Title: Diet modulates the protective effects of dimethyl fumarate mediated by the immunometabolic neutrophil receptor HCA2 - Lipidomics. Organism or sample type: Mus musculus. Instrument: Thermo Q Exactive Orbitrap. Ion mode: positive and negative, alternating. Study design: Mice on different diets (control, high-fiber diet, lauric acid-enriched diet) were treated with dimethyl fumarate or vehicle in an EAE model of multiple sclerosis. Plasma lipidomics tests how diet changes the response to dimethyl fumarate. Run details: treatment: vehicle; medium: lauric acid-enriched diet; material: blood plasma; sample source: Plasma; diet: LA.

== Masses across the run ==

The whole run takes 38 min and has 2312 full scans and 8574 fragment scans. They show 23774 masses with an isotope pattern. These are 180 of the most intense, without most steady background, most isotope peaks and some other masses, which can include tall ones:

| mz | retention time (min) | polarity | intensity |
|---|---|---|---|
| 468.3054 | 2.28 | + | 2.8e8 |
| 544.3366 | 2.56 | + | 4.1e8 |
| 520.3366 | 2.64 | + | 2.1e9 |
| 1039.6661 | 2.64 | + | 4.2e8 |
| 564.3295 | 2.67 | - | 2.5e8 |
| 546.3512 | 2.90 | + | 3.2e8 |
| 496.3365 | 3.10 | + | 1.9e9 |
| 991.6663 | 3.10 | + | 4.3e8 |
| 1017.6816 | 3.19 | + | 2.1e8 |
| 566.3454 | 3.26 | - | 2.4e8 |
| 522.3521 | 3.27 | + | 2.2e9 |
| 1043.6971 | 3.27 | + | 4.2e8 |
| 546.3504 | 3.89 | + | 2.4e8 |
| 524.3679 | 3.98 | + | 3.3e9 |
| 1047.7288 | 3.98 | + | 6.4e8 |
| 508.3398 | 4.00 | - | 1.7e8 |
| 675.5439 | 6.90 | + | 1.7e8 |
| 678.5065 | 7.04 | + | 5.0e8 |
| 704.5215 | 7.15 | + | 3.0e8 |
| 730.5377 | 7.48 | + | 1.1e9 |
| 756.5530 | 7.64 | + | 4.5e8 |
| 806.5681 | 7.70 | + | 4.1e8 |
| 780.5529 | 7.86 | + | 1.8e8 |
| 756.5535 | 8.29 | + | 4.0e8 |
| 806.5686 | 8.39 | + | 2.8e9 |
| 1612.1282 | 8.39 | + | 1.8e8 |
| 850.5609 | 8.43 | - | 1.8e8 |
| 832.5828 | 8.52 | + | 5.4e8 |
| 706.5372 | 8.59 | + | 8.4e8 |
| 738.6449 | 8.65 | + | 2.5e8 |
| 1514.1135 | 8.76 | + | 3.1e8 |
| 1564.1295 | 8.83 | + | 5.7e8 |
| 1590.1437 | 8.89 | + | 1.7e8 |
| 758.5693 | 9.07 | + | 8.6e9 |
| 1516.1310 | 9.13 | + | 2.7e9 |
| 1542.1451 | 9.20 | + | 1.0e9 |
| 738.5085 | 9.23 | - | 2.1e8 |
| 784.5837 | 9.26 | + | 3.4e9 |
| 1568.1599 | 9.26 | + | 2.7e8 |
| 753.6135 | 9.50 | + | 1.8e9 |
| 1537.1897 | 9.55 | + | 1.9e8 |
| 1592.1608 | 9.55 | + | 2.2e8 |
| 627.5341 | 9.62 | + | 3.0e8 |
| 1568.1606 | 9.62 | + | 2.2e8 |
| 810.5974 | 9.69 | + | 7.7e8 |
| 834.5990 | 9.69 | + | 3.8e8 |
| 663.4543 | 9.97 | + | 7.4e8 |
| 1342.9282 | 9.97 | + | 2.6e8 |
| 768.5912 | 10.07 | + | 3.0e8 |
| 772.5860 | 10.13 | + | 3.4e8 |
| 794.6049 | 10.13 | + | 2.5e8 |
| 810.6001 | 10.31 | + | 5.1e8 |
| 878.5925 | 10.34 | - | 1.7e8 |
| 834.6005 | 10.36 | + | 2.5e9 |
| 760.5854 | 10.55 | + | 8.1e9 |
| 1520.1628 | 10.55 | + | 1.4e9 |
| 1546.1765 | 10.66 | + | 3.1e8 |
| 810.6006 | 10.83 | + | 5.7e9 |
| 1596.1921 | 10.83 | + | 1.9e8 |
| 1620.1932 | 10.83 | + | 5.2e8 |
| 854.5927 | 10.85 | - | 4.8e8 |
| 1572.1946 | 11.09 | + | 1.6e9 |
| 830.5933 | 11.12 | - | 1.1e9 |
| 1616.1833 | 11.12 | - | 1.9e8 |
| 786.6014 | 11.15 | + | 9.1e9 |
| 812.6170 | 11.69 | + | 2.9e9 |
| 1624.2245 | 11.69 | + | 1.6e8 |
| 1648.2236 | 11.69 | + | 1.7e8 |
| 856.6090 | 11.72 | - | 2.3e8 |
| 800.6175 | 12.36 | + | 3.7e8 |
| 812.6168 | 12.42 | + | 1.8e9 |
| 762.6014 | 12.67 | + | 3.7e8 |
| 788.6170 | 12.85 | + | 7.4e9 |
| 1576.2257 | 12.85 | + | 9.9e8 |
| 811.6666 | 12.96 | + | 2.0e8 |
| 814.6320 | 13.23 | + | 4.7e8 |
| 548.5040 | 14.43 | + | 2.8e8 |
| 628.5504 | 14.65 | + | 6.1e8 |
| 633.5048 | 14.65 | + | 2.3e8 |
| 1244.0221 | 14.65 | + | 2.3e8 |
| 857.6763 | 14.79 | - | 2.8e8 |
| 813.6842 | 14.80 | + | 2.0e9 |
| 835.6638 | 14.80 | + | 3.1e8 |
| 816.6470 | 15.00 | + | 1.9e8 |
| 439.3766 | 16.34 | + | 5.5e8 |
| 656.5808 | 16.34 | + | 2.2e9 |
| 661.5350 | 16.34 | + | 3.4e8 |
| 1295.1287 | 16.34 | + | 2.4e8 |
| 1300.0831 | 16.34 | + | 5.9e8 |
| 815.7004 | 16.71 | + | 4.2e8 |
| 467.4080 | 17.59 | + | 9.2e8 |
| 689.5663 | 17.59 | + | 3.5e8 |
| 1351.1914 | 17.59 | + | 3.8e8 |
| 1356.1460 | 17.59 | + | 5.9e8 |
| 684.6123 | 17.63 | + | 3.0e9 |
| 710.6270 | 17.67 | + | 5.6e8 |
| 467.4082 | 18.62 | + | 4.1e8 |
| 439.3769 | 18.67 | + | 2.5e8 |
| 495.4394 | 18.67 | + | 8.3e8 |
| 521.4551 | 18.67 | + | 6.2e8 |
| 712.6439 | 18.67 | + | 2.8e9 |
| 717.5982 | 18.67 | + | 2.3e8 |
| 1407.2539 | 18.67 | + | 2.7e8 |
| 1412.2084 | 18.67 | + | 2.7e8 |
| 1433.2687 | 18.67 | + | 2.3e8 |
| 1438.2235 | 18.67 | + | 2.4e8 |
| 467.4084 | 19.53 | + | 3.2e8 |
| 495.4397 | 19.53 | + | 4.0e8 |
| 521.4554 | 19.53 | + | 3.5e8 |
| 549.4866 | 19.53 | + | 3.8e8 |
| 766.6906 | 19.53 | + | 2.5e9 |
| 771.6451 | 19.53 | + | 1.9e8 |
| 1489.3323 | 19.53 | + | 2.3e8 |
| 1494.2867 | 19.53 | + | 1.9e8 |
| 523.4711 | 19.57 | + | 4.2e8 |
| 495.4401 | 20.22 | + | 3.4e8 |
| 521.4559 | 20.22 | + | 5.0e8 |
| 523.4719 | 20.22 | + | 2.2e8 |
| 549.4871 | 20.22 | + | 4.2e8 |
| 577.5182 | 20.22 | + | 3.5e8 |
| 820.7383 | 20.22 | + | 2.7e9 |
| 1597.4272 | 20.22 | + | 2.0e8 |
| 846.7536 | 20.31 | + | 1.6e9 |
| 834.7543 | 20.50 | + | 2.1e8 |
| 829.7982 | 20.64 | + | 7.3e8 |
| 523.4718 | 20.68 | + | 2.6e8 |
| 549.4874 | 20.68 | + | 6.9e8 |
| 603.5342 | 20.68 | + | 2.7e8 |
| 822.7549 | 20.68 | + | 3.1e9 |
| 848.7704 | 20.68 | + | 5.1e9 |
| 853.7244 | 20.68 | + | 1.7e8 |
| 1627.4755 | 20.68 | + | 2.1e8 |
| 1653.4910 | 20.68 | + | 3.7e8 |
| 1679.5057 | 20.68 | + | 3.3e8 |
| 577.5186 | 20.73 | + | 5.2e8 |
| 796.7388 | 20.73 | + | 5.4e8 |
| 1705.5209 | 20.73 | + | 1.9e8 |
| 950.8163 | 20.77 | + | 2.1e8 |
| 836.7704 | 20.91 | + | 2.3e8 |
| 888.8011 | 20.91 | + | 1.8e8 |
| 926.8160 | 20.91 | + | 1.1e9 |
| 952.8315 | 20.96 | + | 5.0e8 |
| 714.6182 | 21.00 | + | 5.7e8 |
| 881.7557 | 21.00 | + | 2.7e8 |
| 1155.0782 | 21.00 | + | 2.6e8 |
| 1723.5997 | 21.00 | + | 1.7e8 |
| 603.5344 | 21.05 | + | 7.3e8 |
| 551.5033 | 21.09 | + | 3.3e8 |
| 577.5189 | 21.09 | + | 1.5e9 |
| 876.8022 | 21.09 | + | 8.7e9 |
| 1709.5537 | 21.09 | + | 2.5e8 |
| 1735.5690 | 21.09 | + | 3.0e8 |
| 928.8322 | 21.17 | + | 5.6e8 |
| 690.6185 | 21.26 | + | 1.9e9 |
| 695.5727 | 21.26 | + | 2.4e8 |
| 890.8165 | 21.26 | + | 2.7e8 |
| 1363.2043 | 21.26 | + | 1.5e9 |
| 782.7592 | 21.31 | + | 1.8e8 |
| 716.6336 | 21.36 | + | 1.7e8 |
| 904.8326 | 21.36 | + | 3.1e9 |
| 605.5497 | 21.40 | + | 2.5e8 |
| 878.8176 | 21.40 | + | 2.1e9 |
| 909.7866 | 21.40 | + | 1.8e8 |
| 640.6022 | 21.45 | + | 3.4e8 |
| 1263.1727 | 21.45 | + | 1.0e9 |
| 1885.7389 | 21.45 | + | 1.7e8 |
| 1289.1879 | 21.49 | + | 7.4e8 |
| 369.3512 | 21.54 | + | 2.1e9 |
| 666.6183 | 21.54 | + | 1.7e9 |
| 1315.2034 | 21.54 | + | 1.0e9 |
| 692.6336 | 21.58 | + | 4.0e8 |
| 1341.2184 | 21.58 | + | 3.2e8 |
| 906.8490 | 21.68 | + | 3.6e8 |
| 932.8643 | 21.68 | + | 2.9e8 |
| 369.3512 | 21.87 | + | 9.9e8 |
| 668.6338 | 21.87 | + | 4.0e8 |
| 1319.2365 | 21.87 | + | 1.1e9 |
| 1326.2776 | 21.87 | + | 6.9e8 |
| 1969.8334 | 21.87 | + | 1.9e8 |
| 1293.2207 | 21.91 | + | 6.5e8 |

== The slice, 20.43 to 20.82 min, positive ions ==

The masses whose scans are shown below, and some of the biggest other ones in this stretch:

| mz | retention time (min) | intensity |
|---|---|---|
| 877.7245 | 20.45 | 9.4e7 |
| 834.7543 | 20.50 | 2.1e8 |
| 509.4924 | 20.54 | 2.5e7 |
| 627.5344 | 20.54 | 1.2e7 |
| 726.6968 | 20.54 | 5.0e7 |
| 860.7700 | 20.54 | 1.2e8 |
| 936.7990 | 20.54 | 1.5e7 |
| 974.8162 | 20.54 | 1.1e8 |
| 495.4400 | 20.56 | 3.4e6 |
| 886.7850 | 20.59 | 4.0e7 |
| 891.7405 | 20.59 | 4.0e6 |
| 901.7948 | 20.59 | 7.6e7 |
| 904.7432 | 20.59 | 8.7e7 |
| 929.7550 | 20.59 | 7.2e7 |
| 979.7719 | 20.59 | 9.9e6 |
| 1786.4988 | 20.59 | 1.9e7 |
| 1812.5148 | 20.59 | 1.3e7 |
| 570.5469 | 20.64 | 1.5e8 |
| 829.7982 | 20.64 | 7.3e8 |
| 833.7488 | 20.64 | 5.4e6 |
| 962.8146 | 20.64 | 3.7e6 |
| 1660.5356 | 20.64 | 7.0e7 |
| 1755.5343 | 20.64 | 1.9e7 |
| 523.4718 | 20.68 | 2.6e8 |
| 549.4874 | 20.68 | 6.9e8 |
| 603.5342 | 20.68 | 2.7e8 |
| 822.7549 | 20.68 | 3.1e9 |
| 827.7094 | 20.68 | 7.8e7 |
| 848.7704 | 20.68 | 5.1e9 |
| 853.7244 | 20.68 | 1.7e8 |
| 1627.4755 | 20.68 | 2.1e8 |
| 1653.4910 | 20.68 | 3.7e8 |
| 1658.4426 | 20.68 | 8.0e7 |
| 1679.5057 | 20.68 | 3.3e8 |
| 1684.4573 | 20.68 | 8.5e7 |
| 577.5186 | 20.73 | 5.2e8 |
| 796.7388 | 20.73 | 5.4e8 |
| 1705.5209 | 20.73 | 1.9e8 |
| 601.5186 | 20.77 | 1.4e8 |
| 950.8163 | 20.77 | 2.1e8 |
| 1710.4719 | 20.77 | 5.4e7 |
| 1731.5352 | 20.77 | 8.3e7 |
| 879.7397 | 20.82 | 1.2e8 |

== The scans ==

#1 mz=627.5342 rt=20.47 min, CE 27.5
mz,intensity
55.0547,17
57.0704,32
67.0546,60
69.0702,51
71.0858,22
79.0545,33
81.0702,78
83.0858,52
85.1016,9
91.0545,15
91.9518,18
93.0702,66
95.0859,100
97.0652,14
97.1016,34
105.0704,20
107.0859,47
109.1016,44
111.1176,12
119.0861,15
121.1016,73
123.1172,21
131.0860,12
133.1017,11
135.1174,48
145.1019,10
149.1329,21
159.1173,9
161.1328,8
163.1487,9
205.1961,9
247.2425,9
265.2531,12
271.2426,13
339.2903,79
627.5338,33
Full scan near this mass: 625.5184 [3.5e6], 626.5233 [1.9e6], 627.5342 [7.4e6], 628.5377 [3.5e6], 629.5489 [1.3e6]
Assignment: Composition C41H71O4+; not identified further. (p = 0.98).
Annotated peaks: 627.5338 C41H71O4+ (precursor); 339.2903 C21H39O3+; 271.2426 C20H31+; 265.2531 C18H33O+; 247.2425 C18H31+; 205.1961 C15H25+; 163.1487 C12H19+; 161.1328 C12H17+; 159.1173 C12H15+; 149.1329 C11H17+; 145.1019 C11H13+; 135.1174 C10H15+; 133.1017 C10H13+; 131.0860 C10H11+; 123.1172 C9H15+; 121.1016 C9H13+; 119.0861 C9H11+; 111.1176 C8H15+; 109.1016 C8H13+; 107.0859 C8H11+; 105.0704 C8H9+; 97.1016 C7H13+; 97.0652 C6H9O+; 95.0859 C7H11+; 93.0702 C7H9+; 91.0545 C7H7+; 85.1016 C6H13+; 83.0858 C6H11+; 81.0702 C6H9+; 79.0545 C6H7+; 71.0858 C5H11+; 69.0702 C5H9+; 67.0546 C5H7+; 57.0704 C4H9+; 55.0547 C4H7+

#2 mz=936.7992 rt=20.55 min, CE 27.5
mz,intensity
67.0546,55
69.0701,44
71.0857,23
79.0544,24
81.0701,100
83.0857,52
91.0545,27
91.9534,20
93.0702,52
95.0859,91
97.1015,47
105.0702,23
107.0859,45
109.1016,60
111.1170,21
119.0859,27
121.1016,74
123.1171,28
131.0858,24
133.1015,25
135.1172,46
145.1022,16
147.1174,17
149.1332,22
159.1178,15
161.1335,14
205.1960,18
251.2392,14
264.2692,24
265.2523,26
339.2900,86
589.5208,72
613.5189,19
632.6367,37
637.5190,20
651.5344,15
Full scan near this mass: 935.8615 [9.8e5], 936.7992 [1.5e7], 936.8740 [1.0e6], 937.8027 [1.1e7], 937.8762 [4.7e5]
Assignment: Composition C60H106NO6+; not identified further. (p = 0.99). Likely class: Glycerolipids.
Annotated peaks: 651.5344 C43H71O4+; 637.5190 C42H69O4+; 632.6367 C42H82NO2+; 613.5189 C40H69O4+; 589.5208 C38H69O4+; 339.2900 C21H39O3+; 265.2523 C18H33O+; 264.2692 C18H34N+; 251.2392 C17H31O+; 205.1960 C15H25+; 161.1335 C12H17+; 159.1178 C12H15+; 149.1332 C11H17+; 147.1174 C11H15+; 145.1022 C11H13+; 135.1172 C10H15+; 133.1015 C10H13+; 131.0858 C10H11+; 123.1171 C9H15+; 121.1016 C9H13+; 119.0859 C9H11+; 111.1170 C8H15+; 109.1016 C8H13+; 107.0859 C8H11+; 105.0702 C8H9+; 97.1015 C7H13+; 95.0859 C7H11+; 93.0702 C7H9+; 91.0545 C7H7+; 83.0857 C6H11+; 81.0701 C6H9+; 79.0544 C6H7+; 71.0857 C5H11+; 69.0701 C5H9+; 67.0546 C5H7+

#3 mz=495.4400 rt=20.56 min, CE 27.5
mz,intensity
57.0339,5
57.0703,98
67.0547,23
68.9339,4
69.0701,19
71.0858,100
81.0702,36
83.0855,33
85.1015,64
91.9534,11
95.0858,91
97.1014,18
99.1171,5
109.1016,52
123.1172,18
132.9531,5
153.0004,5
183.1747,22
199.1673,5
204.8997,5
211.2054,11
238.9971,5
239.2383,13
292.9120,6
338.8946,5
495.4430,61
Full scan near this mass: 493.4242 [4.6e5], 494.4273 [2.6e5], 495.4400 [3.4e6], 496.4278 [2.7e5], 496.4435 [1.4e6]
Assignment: Ion formula probably C31H59O4+.
Annotated peaks: 495.4430 C31H59O4+ (precursor); 239.2383 C16H31O+; 211.2054 C14H27O+; 183.1747 C12H23O+; 123.1172 C9H15+; 109.1016 C8H13+; 99.1171 C7H15+; 97.1014 C7H13+; 95.0858 C7H11+; 85.1015 C6H13+; 83.0855 C6H11+; 81.0702 C6H9+; 71.0858 C5H11+; 69.0701 C5H9+; 67.0547 C5H7+; 57.0703 C4H9+; 57.0339 C3H5O+

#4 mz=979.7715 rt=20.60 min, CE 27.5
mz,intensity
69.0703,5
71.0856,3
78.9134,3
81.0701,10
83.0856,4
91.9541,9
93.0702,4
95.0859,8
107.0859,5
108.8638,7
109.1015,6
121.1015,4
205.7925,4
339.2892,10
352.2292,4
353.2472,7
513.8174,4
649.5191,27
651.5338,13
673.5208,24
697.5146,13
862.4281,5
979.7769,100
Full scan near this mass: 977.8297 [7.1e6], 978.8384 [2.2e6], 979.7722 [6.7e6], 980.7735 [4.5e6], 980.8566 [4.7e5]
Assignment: Ion formula probably C63H104NaO6+.
Annotated peaks: 979.7769 C63H104NaO6+ (precursor); 697.5146 C45H70NaO4+; 121.1015 C9H13+; 109.1015 C8H13+; 107.0859 C8H11+; 95.0859 C7H11+; 93.0702 C7H9+; 83.0856 C6H11+; 81.0701 C6H9+; 71.0856 C5H11+; 69.0703 C5H9+

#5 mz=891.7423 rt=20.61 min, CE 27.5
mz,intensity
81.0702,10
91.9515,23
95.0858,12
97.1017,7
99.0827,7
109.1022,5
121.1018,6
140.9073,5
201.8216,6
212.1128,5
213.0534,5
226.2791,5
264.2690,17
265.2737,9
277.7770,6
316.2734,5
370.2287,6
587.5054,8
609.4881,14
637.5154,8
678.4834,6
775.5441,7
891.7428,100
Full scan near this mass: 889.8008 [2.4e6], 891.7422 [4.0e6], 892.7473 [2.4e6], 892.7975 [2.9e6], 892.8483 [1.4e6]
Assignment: Composition C56H100NaO6+; not identified further. This scan alone may not settle the call.

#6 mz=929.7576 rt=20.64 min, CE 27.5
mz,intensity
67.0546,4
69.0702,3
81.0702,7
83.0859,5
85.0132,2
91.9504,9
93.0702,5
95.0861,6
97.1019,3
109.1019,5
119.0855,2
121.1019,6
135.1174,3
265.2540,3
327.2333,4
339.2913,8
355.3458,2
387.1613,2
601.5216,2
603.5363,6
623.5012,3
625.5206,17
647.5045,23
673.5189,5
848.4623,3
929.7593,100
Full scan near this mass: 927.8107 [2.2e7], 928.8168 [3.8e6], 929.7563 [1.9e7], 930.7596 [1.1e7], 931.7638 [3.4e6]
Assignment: Ion formula probably C59H102NaO6+.
Annotated peaks: 929.7593 C59H102NaO6+ (precursor); 673.5189 C43H70NaO4+; 339.2913 C21H39O3+; 327.2333 C22H31O2+; 265.2540 C18H33O+; 135.1174 C10H15+; 121.1019 C9H13+; 119.0855 C9H11+; 109.1019 C8H13+; 97.1019 C7H13+; 95.0861 C7H11+; 93.0702 C7H9+; 83.0859 C6H11+; 81.0702 C6H9+; 69.0702 C5H9+; 67.0546 C5H7+

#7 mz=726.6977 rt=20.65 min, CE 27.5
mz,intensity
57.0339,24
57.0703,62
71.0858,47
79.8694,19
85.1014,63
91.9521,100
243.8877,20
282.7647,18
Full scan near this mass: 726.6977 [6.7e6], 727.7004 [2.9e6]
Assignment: By mass alone: 85.1014 C6H13+, 71.0858 C5H11+, 57.0703 C4H9+, 57.0339 C3H5O+.

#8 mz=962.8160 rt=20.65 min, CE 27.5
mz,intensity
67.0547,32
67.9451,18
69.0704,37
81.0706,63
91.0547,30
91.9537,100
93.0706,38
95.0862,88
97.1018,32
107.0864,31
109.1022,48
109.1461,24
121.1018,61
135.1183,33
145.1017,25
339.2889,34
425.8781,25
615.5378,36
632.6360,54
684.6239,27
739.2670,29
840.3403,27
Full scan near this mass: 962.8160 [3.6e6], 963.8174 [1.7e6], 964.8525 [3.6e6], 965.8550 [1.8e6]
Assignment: Ion formula probably C62H108NO6+. (p = 0.71).
Annotated peaks: 632.6360 C42H82NO2+; 615.5378 C40H71O4+; 339.2889 C21H39O3+; 145.1017 C11H13+; 135.1183 C10H15+; 121.1018 C9H13+; 109.1022 C8H13+; 107.0864 C8H11+; 97.1018 C7H13+; 95.0862 C7H11+; 93.0706 C7H9+; 91.0547 C7H7+; 81.0706 C6H9+; 69.0704 C5H9+; 67.0547 C5H7+

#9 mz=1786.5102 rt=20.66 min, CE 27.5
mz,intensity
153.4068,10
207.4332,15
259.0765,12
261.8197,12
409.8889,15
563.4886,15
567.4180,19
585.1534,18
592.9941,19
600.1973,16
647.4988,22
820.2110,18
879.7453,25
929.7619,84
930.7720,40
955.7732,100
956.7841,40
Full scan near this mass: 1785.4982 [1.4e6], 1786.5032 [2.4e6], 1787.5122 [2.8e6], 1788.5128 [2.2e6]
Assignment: Ion formula probably C116H201O12+. Another ion of the same compound would help confirm this. Much of the strong signal is not assigned to this ion.

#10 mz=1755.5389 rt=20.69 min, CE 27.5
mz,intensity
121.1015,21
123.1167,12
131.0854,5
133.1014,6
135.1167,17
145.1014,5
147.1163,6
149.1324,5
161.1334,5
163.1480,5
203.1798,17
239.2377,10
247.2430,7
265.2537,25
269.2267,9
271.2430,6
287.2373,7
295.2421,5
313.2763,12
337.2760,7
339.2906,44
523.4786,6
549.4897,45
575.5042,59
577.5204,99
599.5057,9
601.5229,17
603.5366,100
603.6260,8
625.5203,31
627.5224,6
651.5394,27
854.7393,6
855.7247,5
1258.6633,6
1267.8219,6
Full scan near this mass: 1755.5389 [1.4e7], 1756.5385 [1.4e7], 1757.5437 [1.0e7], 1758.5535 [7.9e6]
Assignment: Composition C112H204NO12+; not identified further. Another ion of the same compound would help confirm this. Much of the strong signal is not assigned to this ion.

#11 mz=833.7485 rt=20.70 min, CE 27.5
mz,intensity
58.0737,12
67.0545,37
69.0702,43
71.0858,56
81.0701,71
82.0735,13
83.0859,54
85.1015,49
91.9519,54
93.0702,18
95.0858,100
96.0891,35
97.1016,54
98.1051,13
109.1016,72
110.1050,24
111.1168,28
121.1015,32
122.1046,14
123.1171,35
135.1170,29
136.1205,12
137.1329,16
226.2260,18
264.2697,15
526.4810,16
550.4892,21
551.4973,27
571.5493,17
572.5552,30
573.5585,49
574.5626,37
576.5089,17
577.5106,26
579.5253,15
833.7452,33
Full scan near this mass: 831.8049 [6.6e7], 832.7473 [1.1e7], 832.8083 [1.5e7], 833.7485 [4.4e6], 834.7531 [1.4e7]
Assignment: By mass alone: 137.1329 C10H17+, 135.1170 C10H15+, 123.1171 C9H15+, 121.1015 C9H13+, 111.1168 C8H15+, 109.1016 C8H13+, 97.1016 C7H13+, 95.0858 C7H11+, 93.0702 C7H9+, 85.1015 C6H13+, 83.0859 C6H11+, 81.0701 C6H9+, 71.0858 C5H11+, 69.0702 C5H9+, 67.0545 C5H7+.

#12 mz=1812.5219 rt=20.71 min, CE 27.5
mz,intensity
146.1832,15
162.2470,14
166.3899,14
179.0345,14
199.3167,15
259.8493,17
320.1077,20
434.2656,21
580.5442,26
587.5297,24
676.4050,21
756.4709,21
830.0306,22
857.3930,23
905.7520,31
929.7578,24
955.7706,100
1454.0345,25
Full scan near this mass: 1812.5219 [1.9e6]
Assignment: Composition C116H204NaO12+; not identified further. Another ion of the same compound would help confirm this. Much of the strong signal is not assigned to this ion.

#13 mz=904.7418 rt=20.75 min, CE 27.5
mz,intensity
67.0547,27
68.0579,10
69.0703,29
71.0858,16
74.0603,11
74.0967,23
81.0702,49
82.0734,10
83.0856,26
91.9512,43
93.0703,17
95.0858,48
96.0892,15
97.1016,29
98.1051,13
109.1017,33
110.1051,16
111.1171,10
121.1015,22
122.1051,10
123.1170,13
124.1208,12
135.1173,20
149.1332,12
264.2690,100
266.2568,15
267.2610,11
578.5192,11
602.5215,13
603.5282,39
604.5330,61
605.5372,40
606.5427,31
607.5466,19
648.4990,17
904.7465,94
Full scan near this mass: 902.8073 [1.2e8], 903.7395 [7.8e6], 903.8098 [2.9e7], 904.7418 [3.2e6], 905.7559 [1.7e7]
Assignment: Ion formula probably C57H100NaO6+. The selected precursor is its M+1 isotope peak. The spectrum may be mixed.

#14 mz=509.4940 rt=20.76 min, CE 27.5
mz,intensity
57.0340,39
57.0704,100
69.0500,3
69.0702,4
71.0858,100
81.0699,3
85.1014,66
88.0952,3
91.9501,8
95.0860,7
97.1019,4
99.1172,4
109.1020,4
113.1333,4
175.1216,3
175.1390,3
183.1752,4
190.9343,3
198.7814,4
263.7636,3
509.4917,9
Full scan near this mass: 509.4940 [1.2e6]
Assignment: Ion formula probably C33H65O3+. (p = 0.80).
Annotated peaks: 509.4917 C33H65O3+ (precursor); 183.1752 C12H23O+; 109.1020 C8H13+; 99.1172 C7H15+; 97.1019 C7H13+; 95.0860 C7H11+; 85.1014 C6H13+; 71.0858 C5H11+; 69.0702 C5H9+; 57.0704 C4H9+; 57.0340 C3H5O+

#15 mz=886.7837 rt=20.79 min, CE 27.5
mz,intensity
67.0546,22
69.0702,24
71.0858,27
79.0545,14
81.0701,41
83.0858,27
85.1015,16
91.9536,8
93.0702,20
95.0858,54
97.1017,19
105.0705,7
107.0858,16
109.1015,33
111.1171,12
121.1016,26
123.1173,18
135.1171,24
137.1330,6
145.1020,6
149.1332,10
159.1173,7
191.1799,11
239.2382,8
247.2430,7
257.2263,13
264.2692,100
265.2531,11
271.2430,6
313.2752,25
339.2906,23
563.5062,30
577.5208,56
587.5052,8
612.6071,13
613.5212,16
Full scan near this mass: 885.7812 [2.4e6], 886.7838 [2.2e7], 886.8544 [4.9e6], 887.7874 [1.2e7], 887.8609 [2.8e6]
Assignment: Composition C56H104NO6+; not identified further. (p = 0.97). Likely class: Glycerolipids.
Annotated peaks: 613.5212 C40H69O4+; 587.5052 C38H67O4+; 577.5208 C37H69O4+; 563.5062 C36H67O4+; 339.2906 C21H39O3+; 313.2752 C19H37O3+; 271.2430 C20H31+; 265.2531 C18H33O+; 264.2692 C18H34N+; 257.2263 C19H29+; 247.2430 C18H31+; 239.2382 C16H31O+; 191.1799 C14H23+; 159.1173 C12H15+; 149.1332 C11H17+; 145.1020 C11H13+; 137.1330 C10H17+; 135.1171 C10H15+; 123.1173 C9H15+; 121.1016 C9H13+; 111.1171 C8H15+; 109.1015 C8H13+; 107.0858 C8H11+; 105.0705 C8H9+; 97.1017 C7H13+; 95.0858 C7H11+; 93.0702 C7H9+; 85.1015 C6H13+; 83.0858 C6H11+; 81.0701 C6H9+; 79.0545 C6H7+; 71.0858 C5H11+; 69.0702 C5H9+; 67.0546 C5H7+

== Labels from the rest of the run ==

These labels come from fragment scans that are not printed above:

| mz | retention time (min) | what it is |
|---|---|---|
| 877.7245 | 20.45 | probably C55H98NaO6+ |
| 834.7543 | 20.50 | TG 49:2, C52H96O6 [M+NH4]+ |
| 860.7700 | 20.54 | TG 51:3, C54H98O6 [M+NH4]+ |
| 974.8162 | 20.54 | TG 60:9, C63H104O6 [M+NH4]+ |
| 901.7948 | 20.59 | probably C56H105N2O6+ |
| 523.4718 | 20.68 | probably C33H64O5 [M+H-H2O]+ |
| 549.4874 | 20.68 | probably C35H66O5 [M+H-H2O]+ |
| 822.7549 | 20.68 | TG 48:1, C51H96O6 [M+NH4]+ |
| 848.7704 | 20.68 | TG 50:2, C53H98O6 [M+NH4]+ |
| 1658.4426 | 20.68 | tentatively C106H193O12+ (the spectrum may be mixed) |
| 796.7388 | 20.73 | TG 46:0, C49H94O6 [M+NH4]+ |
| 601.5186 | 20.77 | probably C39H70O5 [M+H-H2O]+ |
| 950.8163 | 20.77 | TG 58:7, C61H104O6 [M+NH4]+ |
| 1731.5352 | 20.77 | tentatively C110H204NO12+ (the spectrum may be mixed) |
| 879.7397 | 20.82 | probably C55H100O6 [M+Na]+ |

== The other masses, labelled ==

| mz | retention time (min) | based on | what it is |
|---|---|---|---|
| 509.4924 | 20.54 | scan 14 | tentatively C33H65O3+ |
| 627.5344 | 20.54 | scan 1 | C41H71O4+ |
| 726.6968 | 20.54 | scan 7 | not assigned |
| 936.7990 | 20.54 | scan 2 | C60H106NO6+ |
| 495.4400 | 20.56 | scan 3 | tentatively C31H59O4+ |
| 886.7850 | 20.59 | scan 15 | C56H104NO6+ |
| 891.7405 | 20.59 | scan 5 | probably C56H100NaO6+ |
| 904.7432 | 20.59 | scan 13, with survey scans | probably an isotope peak of 903.7401 |
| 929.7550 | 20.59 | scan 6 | tentatively C59H102NaO6+ |
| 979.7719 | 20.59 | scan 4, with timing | probably [M+Na]+ of the molecule that gives 974.8162 (TG 60:9) |
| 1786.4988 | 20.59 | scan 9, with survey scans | probably an isotope peak of 1784.4893, and not the ion that its scan alone suggests |
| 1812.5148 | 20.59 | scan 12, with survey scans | probably an isotope peak of 1810.5048, and not the ion that its scan alone suggests |
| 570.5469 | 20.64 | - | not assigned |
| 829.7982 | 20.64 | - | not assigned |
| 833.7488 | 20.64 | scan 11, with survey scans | probably an isotope peak of 831.7449 |
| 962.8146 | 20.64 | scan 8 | tentatively C62H108NO6+ |
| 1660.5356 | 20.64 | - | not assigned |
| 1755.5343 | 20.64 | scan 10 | probably C112H204NO12+ (the spectrum may be mixed) |
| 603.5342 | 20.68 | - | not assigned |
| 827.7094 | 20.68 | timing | probably [M+Na]+ of the molecule that gives 822.7549 (TG 48:1) |
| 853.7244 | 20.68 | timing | probably [M+Na]+ of the molecule that gives 848.7704 (TG 50:2) |
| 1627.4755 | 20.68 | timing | probably [2M+NH4]+ of the molecule that gives 822.7549 (TG 48:1) |
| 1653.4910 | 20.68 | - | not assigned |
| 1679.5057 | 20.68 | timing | probably [2M+NH4]+ of the molecule that gives 848.7704 (TG 50:2) |
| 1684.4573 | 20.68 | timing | probably [2M+Na]+ of the molecule that gives 848.7704 (TG 50:2) |
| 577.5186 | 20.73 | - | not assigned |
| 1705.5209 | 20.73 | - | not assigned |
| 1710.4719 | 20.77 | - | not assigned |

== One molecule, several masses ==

- At 20.54 min, 2 masses probably come from one molecule, TG 60:9 (C63H104O6): 974.8162 [M+NH4]+ and 979.7719 [M+Na]+.
- At 20.68 min, 4 masses probably come from one molecule, TG 50:2 (C53H98O6): 848.7704 [M+NH4]+, 853.7244 [M+Na]+, 1684.4573 [2M+Na]+ and 1679.5057 [2M+NH4]+.
- At 20.68 min, 3 masses probably come from one molecule, TG 48:1 (C51H96O6): 822.7549 [M+NH4]+, 827.7094 [M+Na]+ and 1627.4755 [2M+NH4]+.